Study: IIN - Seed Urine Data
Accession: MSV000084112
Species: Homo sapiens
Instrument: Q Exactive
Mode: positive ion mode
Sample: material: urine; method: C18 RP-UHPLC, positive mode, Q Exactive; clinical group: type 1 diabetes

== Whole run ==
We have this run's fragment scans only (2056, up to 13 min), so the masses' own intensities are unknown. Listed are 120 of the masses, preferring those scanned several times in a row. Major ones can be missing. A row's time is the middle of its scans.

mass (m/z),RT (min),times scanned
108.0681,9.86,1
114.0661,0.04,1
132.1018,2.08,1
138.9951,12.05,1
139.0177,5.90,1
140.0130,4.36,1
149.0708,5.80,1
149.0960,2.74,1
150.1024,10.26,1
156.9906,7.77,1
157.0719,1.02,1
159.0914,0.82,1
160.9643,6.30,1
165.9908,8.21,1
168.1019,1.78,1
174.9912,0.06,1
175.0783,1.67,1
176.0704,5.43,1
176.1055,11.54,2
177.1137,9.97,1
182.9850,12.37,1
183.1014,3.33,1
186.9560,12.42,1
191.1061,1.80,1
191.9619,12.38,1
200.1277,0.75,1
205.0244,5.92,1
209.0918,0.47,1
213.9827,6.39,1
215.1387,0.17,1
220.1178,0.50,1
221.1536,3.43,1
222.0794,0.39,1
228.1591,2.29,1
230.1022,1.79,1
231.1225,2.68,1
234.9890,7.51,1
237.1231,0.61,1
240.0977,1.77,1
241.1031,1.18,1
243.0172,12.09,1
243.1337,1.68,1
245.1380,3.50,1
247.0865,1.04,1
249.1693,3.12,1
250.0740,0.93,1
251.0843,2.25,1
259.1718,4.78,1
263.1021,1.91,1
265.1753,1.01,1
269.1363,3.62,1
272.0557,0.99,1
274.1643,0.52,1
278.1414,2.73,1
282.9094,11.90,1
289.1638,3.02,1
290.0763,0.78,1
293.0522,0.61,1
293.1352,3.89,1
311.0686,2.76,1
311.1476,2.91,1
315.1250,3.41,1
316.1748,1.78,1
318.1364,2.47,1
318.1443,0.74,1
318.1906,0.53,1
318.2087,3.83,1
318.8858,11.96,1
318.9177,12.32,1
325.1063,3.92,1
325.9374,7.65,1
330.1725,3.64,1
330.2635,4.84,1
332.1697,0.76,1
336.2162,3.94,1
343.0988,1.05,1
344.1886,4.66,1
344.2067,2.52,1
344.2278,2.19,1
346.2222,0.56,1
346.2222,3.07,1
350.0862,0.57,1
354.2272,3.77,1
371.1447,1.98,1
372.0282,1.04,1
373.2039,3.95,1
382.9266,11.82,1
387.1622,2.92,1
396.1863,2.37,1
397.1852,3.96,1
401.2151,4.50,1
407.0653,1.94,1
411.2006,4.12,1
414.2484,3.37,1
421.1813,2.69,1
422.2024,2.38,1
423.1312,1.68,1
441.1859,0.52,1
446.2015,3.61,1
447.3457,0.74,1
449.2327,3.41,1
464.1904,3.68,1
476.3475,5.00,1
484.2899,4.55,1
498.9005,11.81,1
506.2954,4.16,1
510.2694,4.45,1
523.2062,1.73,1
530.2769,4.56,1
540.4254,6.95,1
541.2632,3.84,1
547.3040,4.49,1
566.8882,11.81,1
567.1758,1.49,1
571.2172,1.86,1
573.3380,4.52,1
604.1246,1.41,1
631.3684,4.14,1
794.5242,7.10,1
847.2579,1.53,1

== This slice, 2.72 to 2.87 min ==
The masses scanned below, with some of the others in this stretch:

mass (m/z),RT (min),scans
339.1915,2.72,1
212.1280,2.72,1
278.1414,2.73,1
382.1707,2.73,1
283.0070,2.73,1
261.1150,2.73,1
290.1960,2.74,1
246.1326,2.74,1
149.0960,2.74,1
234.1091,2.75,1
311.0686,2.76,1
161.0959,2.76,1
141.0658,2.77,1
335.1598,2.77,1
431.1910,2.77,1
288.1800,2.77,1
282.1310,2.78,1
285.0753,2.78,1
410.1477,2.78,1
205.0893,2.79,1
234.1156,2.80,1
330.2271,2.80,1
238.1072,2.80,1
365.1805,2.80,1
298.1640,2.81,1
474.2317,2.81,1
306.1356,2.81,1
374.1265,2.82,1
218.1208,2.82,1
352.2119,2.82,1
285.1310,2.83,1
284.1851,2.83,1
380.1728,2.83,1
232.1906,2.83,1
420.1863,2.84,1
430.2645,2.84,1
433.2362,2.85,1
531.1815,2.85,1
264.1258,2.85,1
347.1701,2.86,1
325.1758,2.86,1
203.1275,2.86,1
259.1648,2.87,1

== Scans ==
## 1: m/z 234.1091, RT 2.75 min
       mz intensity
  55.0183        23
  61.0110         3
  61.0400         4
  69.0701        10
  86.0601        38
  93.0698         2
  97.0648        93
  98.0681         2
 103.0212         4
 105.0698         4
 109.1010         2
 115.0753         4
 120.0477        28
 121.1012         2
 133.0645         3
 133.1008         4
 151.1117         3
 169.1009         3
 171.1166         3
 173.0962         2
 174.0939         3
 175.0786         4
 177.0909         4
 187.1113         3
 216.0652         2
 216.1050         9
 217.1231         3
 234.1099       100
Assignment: Likely formula C11H17NO3 ([M+Na]+, ion C11H17NNaO3+). This ion alone may not settle the call. (p = 0.82).
Annotated peaks: m/z 55.0183 C3H3O+ loss of C8H14NNaO2 | m/z 69.0701 C5H9+ loss of C6H8NNaO3 | m/z 86.0601 C4H8NO+ loss of C7H9NaO2 | m/z 97.0648 C6H9O+ loss of C5H8NNaO2 | m/z 115.0753 C6H11O2+ loss of C5H6NNaO | m/z 133.1008 C10H13+ loss of CH4NNaO3 | m/z 234.1099 C11H17NNaO3+ (precursor)

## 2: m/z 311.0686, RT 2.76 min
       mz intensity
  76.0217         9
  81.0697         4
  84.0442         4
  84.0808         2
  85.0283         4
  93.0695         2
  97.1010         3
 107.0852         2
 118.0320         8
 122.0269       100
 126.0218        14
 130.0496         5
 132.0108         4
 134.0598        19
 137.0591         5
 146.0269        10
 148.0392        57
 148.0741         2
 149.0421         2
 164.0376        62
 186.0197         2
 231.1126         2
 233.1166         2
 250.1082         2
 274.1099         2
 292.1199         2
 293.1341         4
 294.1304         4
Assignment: Likely formula C13H14N2O5S ([M+H]+, ion C13H15N2O5S+). (p = 0.89). Class: Carboxylic acids and derivatives. A better scan would help confirm this.
Annotated peaks: m/z 76.0217 C2H6NS+ | m/z 118.0320 C4H8NOS+ loss of C9H7NO4 | m/z 122.0269 C3H8NO2S+ loss of C10H7NO3 | m/z 126.0218 C2H8NO3S+ loss of C11H7NO2 | m/z 130.0496 C5H8NO3+ loss of C8H7NO2S | m/z 134.0598 C8H8NO+ loss of C5H7NO4S | m/z 137.0591 C8H9O2+ loss of C5H6N2O3S | m/z 146.0269 C5H8NO2S+ loss of C8H7NO3 | m/z 148.0392 C8H6NO2+ loss of C5H9NO3S | m/z 164.0376 C5H10NO3S+ loss of C8H5NO2

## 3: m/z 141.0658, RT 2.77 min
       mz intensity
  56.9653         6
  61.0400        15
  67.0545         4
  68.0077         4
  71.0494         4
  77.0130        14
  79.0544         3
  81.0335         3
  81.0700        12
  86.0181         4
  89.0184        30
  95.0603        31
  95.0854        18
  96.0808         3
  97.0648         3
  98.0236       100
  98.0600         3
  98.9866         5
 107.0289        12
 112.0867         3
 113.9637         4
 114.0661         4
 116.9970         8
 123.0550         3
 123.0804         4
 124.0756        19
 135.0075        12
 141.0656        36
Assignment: Likely formula C6H8N2O2 ([M+H]+, ion C6H9N2O2+). (p = 0.72).
Annotated peaks: m/z 67.0545 C5H7+ loss of CH2N2O2 | m/z 77.0130 C4HN2+ | m/z 95.0603 C5H7N2+ loss of CH2O2 | m/z 98.0236 C4H4NO2+ loss of C2H5N | m/z 141.0656 C6H9N2O2+ (precursor)

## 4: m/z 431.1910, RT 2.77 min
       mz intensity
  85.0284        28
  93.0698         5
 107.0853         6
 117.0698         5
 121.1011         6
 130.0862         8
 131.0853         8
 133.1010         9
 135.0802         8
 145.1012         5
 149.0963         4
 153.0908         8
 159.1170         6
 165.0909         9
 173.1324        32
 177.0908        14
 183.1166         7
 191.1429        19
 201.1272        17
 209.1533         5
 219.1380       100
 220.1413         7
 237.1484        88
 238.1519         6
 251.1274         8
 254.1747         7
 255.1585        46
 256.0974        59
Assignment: Likely formula C20H30O10 ([M+H]+, ion C20H31O10+). (p = 0.95).
Annotated peaks: m/z 85.0284 C4H5O2+ | m/z 93.0698 C7H9+ | m/z 107.0853 C8H11+ | m/z 117.0698 C9H9+ | m/z 121.1011 C9H13+ | m/z 131.0853 C10H11+ | m/z 133.1010 C10H13+ | m/z 135.0802 C9H11O+ | m/z 145.1012 C11H13+ | m/z 149.0963 C10H13O+ | m/z 153.0908 C9H13O2+ | m/z 159.1170 C12H15+ | m/z 165.0909 C10H13O2+ | m/z 173.1324 C13H17+ | m/z 177.0908 C11H13O2+ | m/z 183.1166 C14H15+ | m/z 191.1429 C13H19O+ | m/z 201.1272 C14H17O+ | m/z 209.1533 C13H21O2+ | m/z 219.1380 C14H19O2+ | m/z 237.1484 C14H21O3+ loss of C6H10O7 | m/z 251.1274 C14H19O4+ loss of C6H12O6 | m/z 255.1585 C14H23O4+ loss of C6H8O6

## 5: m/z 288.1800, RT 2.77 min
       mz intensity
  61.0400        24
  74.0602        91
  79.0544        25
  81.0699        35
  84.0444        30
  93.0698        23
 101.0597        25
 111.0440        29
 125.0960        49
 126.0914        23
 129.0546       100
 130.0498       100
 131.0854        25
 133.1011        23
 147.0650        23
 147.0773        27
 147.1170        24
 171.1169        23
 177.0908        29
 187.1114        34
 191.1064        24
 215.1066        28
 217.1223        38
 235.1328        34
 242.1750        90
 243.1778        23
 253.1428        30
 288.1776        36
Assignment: Composition C14H26NO5+; not identified further. (p = 0.96).
Annotated peaks: m/z 79.0544 C6H7+ | m/z 81.0699 C6H9+ | m/z 93.0698 C7H9+ loss of C7H17NO5 | m/z 101.0597 C5H9O2+ loss of C9H17NO3 | m/z 111.0440 C6H7O2+ loss of C8H19NO3 | m/z 125.0960 C8H13O+ loss of C6H13NO4 | m/z 129.0546 C6H9O3+ loss of C8H17NO2 | m/z 131.0854 C10H11+ | m/z 133.1011 C10H13+ | m/z 147.0650 C6H11O4+ loss of C8H15NO | m/z 147.1170 C11H15+ | m/z 171.1169 C13H15+ | m/z 177.0908 C11H13O2+ | m/z 187.1114 C13H15O+ | m/z 191.1064 C12H15O2+ | m/z 217.1223 C14H17O2+ | m/z 235.1328 C14H19O3+ loss of 2 H2O + NH3 | m/z 242.1750 C13H24NO3+ loss of CH2O2 | m/z 253.1428 C14H21O4+ loss of H2O + NH3 | m/z 288.1776 C14H26NO5+ (precursor)

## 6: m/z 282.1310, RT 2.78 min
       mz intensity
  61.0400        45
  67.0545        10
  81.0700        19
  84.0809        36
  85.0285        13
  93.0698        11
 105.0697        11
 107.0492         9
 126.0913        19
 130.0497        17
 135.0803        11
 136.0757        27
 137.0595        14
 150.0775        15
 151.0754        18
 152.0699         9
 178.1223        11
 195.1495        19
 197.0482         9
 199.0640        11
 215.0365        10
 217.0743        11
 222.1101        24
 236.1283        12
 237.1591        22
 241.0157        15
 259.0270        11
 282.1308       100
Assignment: Likely formula C12H21NO5 ([M+Na]+, ion C12H21NNaO5+). This ion alone may not settle the call. (p = 0.78).
Annotated peaks: m/z 67.0545 C5H7+ | m/z 81.0700 C6H9+ | m/z 84.0809 C5H10N+ loss of C7H11NaO5 | m/z 85.0285 C4H5O2+ loss of C8H16NNaO3 | m/z 93.0698 C7H9+ loss of C5H12NNaO5 | m/z 105.0697 C8H9+ | m/z 107.0492 C7H7O+ | m/z 126.0913 C7H12NO+ loss of C5H9NaO4 | m/z 130.0497 C5H8NO3+ loss of C7H13NaO2 | m/z 135.0803 C9H11O+ | m/z 136.0757 C8H10NO+ | m/z 137.0595 C8H9O2+ | m/z 151.0754 C9H11O2+ | m/z 152.0699 C8H10NO2+ | m/z 178.1223 C11H16NO+ | m/z 222.1101 C10H17NNaO3+ loss of C2H4O2 | m/z 282.1308 C12H21NNaO5+ (precursor)

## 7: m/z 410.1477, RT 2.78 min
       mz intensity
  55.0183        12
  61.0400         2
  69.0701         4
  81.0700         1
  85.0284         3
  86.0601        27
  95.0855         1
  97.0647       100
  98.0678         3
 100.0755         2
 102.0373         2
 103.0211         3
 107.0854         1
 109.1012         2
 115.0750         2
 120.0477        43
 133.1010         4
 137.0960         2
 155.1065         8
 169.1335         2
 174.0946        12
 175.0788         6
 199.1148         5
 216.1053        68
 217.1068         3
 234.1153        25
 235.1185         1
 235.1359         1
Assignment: Composition C16H28NO9S+; not identified further. (p = 0.96). Class: Fatty Acyls.
Annotated peaks: m/z 55.0183 C3H3O+ | m/z 69.0701 C5H9+ | m/z 86.0601 C4H8NO+ | m/z 97.0647 C6H9O+ | m/z 120.0477 C4H10NOS+ | m/z 155.1065 C9H15O2+ | m/z 174.0946 C8H16NOS+ | m/z 175.0788 C8H15O2S+ | m/z 199.1148 C11H19OS+ | m/z 216.1053 C10H18NO2S+ loss of C6H10O7 | m/z 234.1153 C10H20NO3S+ loss of C6H8O6

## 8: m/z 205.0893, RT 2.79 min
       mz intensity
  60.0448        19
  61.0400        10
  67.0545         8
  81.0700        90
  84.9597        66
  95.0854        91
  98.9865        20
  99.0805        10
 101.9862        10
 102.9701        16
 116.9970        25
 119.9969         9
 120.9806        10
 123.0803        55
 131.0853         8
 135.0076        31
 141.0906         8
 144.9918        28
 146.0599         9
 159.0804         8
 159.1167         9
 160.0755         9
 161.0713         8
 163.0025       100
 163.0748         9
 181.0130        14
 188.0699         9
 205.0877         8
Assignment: Best ion formula, uncertain: C9H17O3S+. Much of the strong signal is not assigned to this ion.

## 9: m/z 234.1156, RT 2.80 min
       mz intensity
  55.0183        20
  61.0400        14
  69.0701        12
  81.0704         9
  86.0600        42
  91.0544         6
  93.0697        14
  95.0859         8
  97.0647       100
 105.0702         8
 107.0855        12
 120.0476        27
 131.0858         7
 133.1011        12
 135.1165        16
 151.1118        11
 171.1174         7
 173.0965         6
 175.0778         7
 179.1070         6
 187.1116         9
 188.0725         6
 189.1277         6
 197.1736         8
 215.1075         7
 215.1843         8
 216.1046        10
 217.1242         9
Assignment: Composition C10H20NO3S+; not identified further. (p = 0.99).
Annotated peaks: m/z 55.0183 C3H3O+ loss of C7H17NO2S | m/z 69.0701 C5H9+ loss of C5H11NO3S | m/z 81.0704 C6H9+ loss of C4H11NO3S | m/z 86.0600 C4H8NO+ loss of C6H12O2S | m/z 91.0544 C7H7+ | m/z 93.0697 C7H9+ | m/z 95.0859 C7H11+ loss of C3H9NO3S | m/z 97.0647 C6H9O+ loss of C4H11NO2S | m/z 105.0702 C8H9+ | m/z 107.0855 C8H11+ | m/z 120.0476 C4H10NOS+ loss of C6H10O2 | m/z 131.0858 C10H11+ | m/z 133.1011 C10H13+ | m/z 135.1165 C10H15+ | m/z 151.1118 C10H15O+ | m/z 175.0778 C8H15O2S+ loss of C2H5NO | m/z 216.1046 C10H18NO2S+ loss of H2O

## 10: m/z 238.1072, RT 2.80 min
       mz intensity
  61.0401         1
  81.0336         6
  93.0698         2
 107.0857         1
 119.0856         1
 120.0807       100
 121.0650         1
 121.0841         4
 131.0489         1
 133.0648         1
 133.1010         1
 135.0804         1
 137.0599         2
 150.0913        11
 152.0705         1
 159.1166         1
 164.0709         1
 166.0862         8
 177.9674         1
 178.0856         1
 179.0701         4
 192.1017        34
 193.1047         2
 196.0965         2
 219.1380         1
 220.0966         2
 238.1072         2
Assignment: Likely formula C12H15NO4 ([M+H]+, ion C12H16NO4+). (p = 0.97).
Ranked candidates for C12H15NO4 [M+H]+: 21% N-lactoyl-phenylalanine, CC(O)C(=O)NC(Cc1ccccc1)C(=O)O | 79% something else
Annotated peaks: m/z 81.0336 C5H5O+ loss of C7H11NO3 | m/z 120.0807 C8H10N+ loss of C4H6O4 | m/z 150.0913 C9H12NO+ loss of C3H4O3 | m/z 166.0862 C9H12NO2+ loss of C3H4O2 | m/z 192.1017 C11H14NO2+ loss of CH2O2 | m/z 238.1072 C12H16NO4+ (precursor)

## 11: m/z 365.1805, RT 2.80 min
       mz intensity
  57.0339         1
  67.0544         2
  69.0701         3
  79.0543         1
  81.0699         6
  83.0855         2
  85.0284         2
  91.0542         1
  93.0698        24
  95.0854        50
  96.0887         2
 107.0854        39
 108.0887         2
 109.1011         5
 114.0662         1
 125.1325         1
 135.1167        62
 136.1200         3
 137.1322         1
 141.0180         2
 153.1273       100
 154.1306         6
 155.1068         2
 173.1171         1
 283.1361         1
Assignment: Likely formula C16H28O9 ([M+H]+, ion C16H29O9+). (p = 0.90).
Annotated peaks: m/z 81.0699 C6H9+ | m/z 93.0698 C7H9+ | m/z 95.0854 C7H11+ | m/z 107.0854 C8H11+ | m/z 109.1011 C8H13+ | m/z 135.1167 C10H15+ | m/z 153.1273 C10H17O+

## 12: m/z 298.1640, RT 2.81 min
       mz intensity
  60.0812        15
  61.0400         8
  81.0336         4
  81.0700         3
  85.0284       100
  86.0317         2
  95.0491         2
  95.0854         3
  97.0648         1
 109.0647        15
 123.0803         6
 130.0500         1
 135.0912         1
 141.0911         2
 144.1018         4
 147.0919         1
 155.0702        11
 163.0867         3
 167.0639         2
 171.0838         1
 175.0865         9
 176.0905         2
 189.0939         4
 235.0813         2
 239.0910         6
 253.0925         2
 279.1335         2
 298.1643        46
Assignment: Composition C15H24NO5+; not identified further. This ion alone may not settle the call. (p = 0.92).
Annotated peaks: m/z 60.0812 C3H10N+ | m/z 81.0336 C5H5O+ | m/z 85.0284 C4H5O2+ | m/z 109.0647 C7H9O+ loss of C8H15NO4 | m/z 123.0803 C8H11O+ loss of C7H13NO4 | m/z 144.1018 C7H14NO2+ loss of C8H10O3 | m/z 155.0702 C8H11O3+ loss of C7H13NO2 | m/z 239.0910 C12H15O5+ loss of C3H9N | m/z 298.1643 C15H24NO5+ (precursor)

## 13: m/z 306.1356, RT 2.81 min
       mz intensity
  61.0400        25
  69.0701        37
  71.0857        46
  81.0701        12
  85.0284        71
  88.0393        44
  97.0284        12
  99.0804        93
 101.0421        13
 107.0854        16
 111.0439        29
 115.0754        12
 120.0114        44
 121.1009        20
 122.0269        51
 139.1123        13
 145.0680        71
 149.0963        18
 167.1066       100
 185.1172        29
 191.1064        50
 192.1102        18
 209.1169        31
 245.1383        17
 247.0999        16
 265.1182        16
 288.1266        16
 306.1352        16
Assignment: Best ion formula, uncertain: C13H24NO5S+. A better scan would help confirm this. (p = 0.71).
Annotated peaks: m/z 69.0701 C5H9+ | m/z 71.0857 C5H11+ | m/z 81.0701 C6H9+ | m/z 85.0284 C4H5O2+ | m/z 88.0393 C3H6NO2+ | m/z 97.0284 C5H5O2+ | m/z 99.0804 C6H11O+ | m/z 101.0421 C5H9S+ | m/z 107.0854 C8H11+ loss of C5H13NO5S | m/z 111.0439 C6H7O2+ loss of C7H17NO3S | m/z 115.0754 C6H11O2+ loss of C7H13NO3S | m/z 120.0114 C3H6NO2S+ loss of C10H18O3 | m/z 121.1009 C9H13+ loss of C4H11NO5S | m/z 122.0269 C3H8NO2S+ loss of C10H16O3 | m/z 139.1123 C9H15O+ loss of C4H9NO4S | m/z 145.0680 C7H13OS+ loss of C6H11NO4 | m/z 149.0963 C10H13O+ | m/z 167.1066 C10H15O2+ loss of C3H9NO3S | m/z 185.1172 C10H17O3+ loss of C3H7NO2S | m/z 191.1064 C12H15O2+ | m/z 209.1169 C12H17O3+ | m/z 245.1383 C12H21O5+ loss of CH3NS | m/z 247.0999 C11H19O4S+ loss of C2H5NO | m/z 288.1266 C13H22NO4S+ loss of H2O | m/z 306.1352 C13H24NO5S+ (precursor)

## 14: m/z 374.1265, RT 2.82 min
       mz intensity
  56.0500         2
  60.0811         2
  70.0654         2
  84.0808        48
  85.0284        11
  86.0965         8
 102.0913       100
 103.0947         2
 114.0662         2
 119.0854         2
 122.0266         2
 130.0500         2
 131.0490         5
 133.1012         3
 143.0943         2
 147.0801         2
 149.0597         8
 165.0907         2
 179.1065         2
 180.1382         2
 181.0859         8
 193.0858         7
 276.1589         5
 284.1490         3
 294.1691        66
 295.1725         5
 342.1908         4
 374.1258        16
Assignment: Likely formula C16H23NO7S ([M+H]+, ion C16H24NO7S+). (p = 0.94).
Ranked candidates for C16H23NO7S [M+H]+: 46% O=C(CCCCc1ccc(O)c(OS(=O)(=O)O)c1)N1CCC(O)CC1 | 3% O=C(CCCCc1ccc(O)c(OS(=O)(=O)O)c1)N1CCCC(O)C1 (in silico) | 51% something else
Annotated peaks: m/z 84.0808 C5H10N+ | m/z 85.0284 C4H5O2+ | m/z 86.0965 C5H12N+ | m/z 102.0913 C5H12NO+ | m/z 131.0490 C9H7O+ | m/z 149.0597 C9H9O2+ | m/z 181.0859 C10H13O3+ loss of C6H11NO4S | m/z 193.0858 C11H13O3+ loss of C5H11NO4S | m/z 276.1589 C16H22NO3+ loss of H2O4S | m/z 294.1691 C16H24NO4+ loss of SO3 | m/z 374.1258 C16H24NO7S+ (precursor)

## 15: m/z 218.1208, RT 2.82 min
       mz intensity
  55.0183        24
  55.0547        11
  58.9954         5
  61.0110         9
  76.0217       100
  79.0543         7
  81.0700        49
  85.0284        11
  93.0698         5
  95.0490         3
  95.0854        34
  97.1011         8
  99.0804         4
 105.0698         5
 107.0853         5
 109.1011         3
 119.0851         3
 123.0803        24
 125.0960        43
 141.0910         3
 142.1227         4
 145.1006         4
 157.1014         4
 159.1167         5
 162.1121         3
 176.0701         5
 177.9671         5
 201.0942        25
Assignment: Best ion formula, uncertain: C10H20NO2S+. (p = 0.73).
Annotated peaks: m/z 55.0183 C3H3O+ loss of C7H17NOS | m/z 55.0547 C4H7+ loss of C6H13NO2S | m/z 58.9954 C2H3S+ loss of C8H17NO2 | m/z 61.0110 C2H5S+ loss of C8H15NO2 | m/z 76.0217 C2H6NS+ loss of C8H14O2 | m/z 79.0543 C6H7+ | m/z 81.0700 C6H9+ loss of C4H11NO2S | m/z 85.0284 C4H5O2+ loss of C6H15NS | m/z 93.0698 C7H9+ | m/z 95.0854 C7H11+ loss of C3H9NO2S | m/z 97.1011 C7H13+ loss of C3H7NO2S | m/z 105.0698 C8H9+ | m/z 107.0853 C8H11+ | m/z 123.0803 C8H11O+ | m/z 125.0960 C8H13O+ loss of C2H7NOS | m/z 201.0942 C10H17O2S+ loss of NH3

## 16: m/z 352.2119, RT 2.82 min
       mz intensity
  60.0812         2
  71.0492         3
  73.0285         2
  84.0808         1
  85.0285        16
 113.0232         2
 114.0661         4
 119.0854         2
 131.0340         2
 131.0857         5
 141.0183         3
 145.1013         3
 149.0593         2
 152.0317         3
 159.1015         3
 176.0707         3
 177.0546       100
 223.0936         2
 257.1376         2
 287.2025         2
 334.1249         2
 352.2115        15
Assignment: Best ion formula, uncertain: C19H30NO5+. (p = 0.82).
Annotated peaks: m/z 85.0285 C4H5O2+ | m/z 131.0857 C10H11+ | m/z 177.0546 C10H9O3+ loss of C9H21NO2 | m/z 352.2115 C19H30NO5+ (precursor)

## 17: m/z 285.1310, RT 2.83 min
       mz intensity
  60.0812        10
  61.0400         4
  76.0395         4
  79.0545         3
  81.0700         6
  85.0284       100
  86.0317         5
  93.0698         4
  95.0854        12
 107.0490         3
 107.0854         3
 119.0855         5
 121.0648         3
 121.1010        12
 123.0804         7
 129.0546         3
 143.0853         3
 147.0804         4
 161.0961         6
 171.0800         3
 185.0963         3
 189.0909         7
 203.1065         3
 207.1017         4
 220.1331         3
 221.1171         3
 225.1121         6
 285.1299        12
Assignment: Composition C12H22NaO6+; not identified further. This ion alone may not settle the call. (p = 0.93).
Annotated peaks: m/z 81.0700 C6H9+ | m/z 85.0284 C4H5O2+ | m/z 93.0698 C7H9+ | m/z 95.0854 C7H11+ loss of C5H11NaO6 | m/z 119.0855 C9H11+ | m/z 121.1010 C9H13+ | m/z 123.0804 C8H11O+ | m/z 147.0804 C10H11O+ | m/z 161.0961 C11H13O+ | m/z 189.0909 C12H13O2+ | m/z 225.1121 C12H17O4+ | m/z 285.1299 C12H22NaO6+ (precursor)

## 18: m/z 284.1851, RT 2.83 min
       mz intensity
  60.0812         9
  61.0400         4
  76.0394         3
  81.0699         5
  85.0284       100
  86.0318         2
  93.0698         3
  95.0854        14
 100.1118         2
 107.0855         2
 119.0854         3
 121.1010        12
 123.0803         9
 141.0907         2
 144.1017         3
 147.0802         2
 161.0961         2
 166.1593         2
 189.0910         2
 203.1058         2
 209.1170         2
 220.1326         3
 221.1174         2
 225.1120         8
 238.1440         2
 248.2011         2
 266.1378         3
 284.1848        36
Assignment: CAR 8:2, C15H25NO4, [M+H]+; acylcarnitine by its class-specific fragments. Double-bond position and branching are not determined.
Annotated peaks: m/z 60.0812 C3H10N+ | m/z 81.0699 C6H9+ | m/z 85.0284 C4H5O2+ loss of C11H21NO2 | m/z 95.0854 C7H11+ loss of C8H15NO4 | m/z 121.1010 C9H13+ loss of C6H13NO4 | m/z 123.0803 C8H11O+ loss of C7H15NO3 | m/z 225.1120 C12H17O4+ loss of C3H9N | m/z 284.1848 C15H26NO4+ (precursor)

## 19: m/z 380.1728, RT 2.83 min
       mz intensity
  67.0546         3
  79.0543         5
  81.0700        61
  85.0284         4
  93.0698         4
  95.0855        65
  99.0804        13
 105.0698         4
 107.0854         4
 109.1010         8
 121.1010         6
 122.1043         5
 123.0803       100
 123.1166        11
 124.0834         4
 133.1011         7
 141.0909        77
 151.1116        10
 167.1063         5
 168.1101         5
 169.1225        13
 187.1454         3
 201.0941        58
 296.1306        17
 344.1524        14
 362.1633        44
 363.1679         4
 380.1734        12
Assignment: Formula candidates: C16H30NO7S+, score 0.52. Top candidate: [M+H]+ of C16H29NO7S. If C16H30NO7S+: peaks explained: 362.1633 C16H28NO6S+, 344.1524 C16H26NO5S+, 296.1306 C15H22NO3S+, 201.0941 C10H17O2S+, 169.1225 C10H17O2+, 167.1063 C10H15O2+, 151.1116 C10H15O+, 141.0909 C8H13O2+, 133.1011 C10H13+, 123.1166 C9H15+, 123.0803 C8H11O+, 121.1010 C9H13+, 109.1010 C8H13+, 107.0854 C8H11+, 99.0804 C6H11O+, 95.0855 C7H11+, 85.0284 C4H5O2+, 81.0700 C6H9+, 79.0543 C6H7+. Neutral losses: H2O to 362.1633, 2 H2O to 344.1524.

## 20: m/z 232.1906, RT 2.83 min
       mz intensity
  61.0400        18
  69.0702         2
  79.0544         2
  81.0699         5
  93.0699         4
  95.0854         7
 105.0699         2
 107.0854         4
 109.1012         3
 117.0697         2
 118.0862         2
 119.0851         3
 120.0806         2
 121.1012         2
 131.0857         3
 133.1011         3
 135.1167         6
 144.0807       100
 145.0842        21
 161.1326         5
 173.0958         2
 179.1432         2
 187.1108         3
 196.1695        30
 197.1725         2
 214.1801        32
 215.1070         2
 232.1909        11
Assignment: Best ion formula, uncertain: C12H26NO3+. Much of the strong signal is not assigned to this ion.

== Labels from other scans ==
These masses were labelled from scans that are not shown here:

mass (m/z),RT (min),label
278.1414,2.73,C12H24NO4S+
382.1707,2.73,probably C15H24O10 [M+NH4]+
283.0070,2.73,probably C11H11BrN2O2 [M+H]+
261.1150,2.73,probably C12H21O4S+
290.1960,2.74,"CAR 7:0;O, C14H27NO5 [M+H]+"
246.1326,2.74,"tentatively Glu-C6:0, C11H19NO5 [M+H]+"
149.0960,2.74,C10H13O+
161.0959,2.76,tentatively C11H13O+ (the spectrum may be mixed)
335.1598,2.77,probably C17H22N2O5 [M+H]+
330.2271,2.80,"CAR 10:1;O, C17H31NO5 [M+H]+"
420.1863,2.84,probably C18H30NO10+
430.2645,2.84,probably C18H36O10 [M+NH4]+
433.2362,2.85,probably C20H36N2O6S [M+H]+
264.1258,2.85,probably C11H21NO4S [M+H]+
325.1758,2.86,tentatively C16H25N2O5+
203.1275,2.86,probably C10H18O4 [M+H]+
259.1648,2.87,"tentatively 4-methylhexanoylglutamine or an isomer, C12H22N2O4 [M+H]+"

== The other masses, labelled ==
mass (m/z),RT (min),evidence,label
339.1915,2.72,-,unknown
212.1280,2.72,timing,probably [M+H]+ of the molecule that gives 234.1091 (C11H17NO3)
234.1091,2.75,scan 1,probably C11H17NO3 [M+Na]+
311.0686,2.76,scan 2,probably C13H14N2O5S [M+H]+
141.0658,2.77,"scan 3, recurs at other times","probably C6H8N2O2 [M+H]+ (perhaps background, or a peak's tail)"
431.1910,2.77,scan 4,probably C20H30O10 [M+H]+
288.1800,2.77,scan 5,C14H26NO5+
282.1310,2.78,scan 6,probably C12H21NO5 [M+Na]+
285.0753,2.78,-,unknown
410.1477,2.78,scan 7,C16H28NO9S+
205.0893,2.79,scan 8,tentatively C9H17O3S+ (the spectrum may be mixed)
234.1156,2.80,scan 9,C10H20NO3S+
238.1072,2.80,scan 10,probably C12H15NO4 [M+H]+
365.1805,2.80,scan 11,probably C16H28O9 [M+H]+
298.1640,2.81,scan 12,probably C15H24NO5+
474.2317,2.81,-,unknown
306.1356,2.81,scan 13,tentatively C13H24NO5S+
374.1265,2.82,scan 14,probably C16H23NO7S [M+H]+
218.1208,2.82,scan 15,tentatively C10H20NO2S+
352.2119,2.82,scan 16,tentatively C19H30NO5+
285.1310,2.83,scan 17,probably C12H22NaO6+
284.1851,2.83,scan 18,"CAR 8:2, C15H25NO4 [M+H]+"
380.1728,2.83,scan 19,unknown
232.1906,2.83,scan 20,tentatively C12H26NO3+ (the spectrum may be mixed)
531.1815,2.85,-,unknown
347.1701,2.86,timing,probably [M+H-H2O]+ of the molecule that gives 365.1805 (C16H28O9)

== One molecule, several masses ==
- At 2.75 min, 2 masses probably come from one molecule, C11H17NO3: 234.1091 [M+Na]+ and 212.1280 [M+H]+.
- At 2.80 min, 2 masses probably come from one molecule, C16H28O9: 365.1805 [M+H]+ and 347.1701 [M+H-H2O]+.